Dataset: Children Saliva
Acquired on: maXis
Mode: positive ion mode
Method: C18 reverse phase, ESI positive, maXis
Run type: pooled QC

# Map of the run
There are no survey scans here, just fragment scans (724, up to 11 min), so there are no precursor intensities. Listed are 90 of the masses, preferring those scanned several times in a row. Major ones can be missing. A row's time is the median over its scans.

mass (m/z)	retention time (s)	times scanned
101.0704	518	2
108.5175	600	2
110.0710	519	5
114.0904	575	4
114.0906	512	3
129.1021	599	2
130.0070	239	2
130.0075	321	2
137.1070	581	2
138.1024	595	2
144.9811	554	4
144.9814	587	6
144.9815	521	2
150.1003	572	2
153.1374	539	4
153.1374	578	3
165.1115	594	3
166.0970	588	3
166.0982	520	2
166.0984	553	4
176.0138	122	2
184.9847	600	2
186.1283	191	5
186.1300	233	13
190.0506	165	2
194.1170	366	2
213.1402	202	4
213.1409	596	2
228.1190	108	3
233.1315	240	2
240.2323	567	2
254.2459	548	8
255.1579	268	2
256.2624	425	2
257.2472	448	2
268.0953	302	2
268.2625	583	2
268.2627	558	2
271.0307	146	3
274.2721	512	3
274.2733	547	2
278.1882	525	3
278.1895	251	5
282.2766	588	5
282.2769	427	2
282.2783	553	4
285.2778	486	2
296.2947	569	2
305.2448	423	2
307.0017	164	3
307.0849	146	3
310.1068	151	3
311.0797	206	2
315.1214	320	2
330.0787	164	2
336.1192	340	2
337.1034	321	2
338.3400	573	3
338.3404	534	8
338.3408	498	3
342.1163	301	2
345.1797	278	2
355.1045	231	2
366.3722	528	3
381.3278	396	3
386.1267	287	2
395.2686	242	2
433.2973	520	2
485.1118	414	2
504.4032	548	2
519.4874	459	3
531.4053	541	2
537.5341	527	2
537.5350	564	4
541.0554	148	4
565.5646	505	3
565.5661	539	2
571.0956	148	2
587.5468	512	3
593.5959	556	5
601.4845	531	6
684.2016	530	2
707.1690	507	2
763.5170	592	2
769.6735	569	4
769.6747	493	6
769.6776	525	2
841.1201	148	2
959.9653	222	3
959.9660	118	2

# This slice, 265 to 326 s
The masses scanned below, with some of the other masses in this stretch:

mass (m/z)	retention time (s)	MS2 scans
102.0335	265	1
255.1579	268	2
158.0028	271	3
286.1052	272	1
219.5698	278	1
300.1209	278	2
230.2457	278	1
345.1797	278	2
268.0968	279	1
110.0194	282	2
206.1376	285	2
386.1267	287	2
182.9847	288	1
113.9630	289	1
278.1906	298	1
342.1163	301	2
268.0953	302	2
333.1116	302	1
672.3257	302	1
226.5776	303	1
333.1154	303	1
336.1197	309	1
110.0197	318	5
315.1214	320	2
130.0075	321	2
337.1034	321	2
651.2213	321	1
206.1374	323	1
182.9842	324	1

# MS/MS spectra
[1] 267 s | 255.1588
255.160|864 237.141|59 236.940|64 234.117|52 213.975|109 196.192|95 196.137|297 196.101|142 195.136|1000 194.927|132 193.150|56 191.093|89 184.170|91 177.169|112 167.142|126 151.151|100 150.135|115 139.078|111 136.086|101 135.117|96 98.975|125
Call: The ion is C14H23O4+. A better scan would help confirm this.

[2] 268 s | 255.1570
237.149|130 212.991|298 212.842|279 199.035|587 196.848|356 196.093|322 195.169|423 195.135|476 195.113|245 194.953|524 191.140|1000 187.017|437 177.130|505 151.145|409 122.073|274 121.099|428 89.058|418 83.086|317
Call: Neutral losses: C2H4O2 to 195.135, CH2O2 + H2O to 191.140. Small ions: 83.086 C6H11+.

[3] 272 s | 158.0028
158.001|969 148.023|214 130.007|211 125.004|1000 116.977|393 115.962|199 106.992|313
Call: Likely calcium adduct ion: CaC8H6O+. Estimated probability 0.66.

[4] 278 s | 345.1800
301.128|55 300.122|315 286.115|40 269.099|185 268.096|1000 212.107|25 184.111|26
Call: Ion C19H25N2O4+, likely [M+H]+ of C19H24N2O4; structure open. Estimated probability 0.70.
Peaks:
268.096 = C16H14NO3+
300.122 = C17H18NO4+ (loss of C2H7N)

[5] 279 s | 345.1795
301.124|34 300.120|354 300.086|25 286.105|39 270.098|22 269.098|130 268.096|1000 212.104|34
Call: Tentative composition C19H25N2O4+. Estimated probability 0.86.
Candidates for C19H21NO4 [M+NH4]+, with the chance of each:
CC(C)OC(=O)c1cc2cc3c4c(c2oc1=O)CCCN4CCC3 0.43
none of these 0.57
Peaks:
268.096 = C16H14NO3+

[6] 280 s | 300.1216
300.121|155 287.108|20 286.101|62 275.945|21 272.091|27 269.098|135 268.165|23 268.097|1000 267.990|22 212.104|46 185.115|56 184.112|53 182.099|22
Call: Formula candidates: C17H18NO4+ 0.24.

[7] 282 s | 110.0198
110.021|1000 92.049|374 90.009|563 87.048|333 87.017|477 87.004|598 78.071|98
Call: Reads as inorganic or metal-containing ion. A better scan would help confirm this. Estimated probability 0.64.

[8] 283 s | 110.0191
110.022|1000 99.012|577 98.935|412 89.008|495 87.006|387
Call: Reads as inorganic or metal-containing ion. A better scan would help confirm this. Estimated probability 0.63.

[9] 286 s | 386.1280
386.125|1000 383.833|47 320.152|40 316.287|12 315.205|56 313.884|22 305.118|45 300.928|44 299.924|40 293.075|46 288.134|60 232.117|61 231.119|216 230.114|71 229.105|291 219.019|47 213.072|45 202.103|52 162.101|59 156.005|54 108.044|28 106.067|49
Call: Ion C18H20N5O3S+, likely [M+H]+ of C18H19N5O3S; structure open. Estimated probability 0.73.
Peaks:
108.044 = C6H6NO+
162.101 = C9H12N3+
213.072 = C14H13S+
229.105 = C15H17S+
230.114 = C15H18S+•
231.119 = C15H19S+
288.134 = C15H18N3O3+ (loss of C3H2N2S)
293.075 = C17H13N2OS+ (loss of CH7N3O2)
305.118 = C15H19N3O2S+•
320.152 = C18H18N5O+ (loss of H2O2S)
386.125 = C18H20N5O3S+ precursor

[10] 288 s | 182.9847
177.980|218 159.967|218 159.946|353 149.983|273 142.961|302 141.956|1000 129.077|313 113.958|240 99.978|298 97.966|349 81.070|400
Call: Reads as inorganic or metal-containing ion. A better scan would help confirm this. Estimated probability 0.77.

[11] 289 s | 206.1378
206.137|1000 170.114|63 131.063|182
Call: Tentative composition C9H20NO4+. A better scan would help confirm this.

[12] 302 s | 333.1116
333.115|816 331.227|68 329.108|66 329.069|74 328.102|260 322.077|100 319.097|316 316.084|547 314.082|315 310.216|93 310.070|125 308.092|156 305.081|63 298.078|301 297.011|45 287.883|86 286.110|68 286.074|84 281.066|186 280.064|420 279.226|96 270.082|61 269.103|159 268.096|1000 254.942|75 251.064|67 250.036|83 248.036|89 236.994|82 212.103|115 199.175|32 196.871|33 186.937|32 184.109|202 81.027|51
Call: Neutral losses: NH3 to 316.084. Formula candidates: C16H18ClN4O2+ 0.42; C13H21N2O6S+ 0.19.

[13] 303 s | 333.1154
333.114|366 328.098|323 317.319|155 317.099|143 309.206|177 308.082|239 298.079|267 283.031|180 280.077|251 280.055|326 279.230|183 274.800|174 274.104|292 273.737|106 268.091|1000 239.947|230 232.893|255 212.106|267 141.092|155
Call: Neutral losses: H2O + NH3 to 298.079. Small ions: 141.092 C8H13O2+.

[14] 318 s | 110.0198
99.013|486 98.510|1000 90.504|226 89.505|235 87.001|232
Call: Reads as inorganic or metal-containing ion. A better scan would help confirm this. Estimated probability 0.75.

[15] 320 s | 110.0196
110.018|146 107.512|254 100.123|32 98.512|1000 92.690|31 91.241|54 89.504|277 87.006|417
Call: Reads as inorganic or metal-containing ion. A better scan would help confirm this. Estimated probability 0.72.

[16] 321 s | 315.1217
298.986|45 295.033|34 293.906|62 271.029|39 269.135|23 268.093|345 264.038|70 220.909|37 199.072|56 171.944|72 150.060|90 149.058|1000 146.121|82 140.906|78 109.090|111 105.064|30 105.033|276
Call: Tentative composition C16H20NaO5+. Estimated probability 0.64.
Candidates for C16H20O5 [M+Na]+, with the chance of each:
2-[2-(2-prop-2-ynoxyethoxy)ethoxy]ethyl benzoate, C#CCOCCOCCOCCOC(=O)c1ccccc1 0.24
none of these 0.76
Peaks:
105.033 = C7H5O+
149.058 = C7H10NaO2+
199.072 = C11H12NaO2+

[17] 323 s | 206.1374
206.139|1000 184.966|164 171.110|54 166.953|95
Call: Tentative composition C9H20NO4+. A better scan would help confirm this.

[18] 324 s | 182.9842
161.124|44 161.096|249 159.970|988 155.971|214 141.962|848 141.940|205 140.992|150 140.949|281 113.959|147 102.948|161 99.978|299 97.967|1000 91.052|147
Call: Reads as inorganic or metal-containing ion. Estimated probability 0.80.

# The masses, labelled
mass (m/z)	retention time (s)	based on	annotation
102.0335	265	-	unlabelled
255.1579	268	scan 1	probably C14H23O4+
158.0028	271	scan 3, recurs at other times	probably a calcium adduct ion (perhaps background, or a peak's tail)
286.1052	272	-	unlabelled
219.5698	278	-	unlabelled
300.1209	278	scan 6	unlabelled
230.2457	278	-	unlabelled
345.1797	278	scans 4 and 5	probably C19H24N2O4 [M+H]+
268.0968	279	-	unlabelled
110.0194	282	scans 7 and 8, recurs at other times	probably an inorganic or metal-containing ion (perhaps background, or a peak's tail)
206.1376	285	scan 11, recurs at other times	tentatively C9H20NO4+ (perhaps background, or a peak's tail)
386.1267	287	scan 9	probably C18H19N5O3S [M+H]+
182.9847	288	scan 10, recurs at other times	probably an inorganic or metal-containing ion (perhaps background, or a peak's tail)
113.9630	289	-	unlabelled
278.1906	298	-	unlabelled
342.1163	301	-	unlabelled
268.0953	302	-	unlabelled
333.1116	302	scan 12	unlabelled
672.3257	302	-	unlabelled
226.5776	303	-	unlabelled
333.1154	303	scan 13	unlabelled
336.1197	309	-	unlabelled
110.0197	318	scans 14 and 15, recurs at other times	probably an inorganic or metal-containing ion (perhaps background, or a peak's tail)
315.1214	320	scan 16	tentatively C16H20NaO5+
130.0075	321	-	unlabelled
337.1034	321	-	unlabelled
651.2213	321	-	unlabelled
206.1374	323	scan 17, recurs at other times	tentatively C9H20NO4+ (perhaps background, or a peak's tail)
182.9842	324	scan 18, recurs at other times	probably an inorganic or metal-containing ion (perhaps background, or a peak's tail)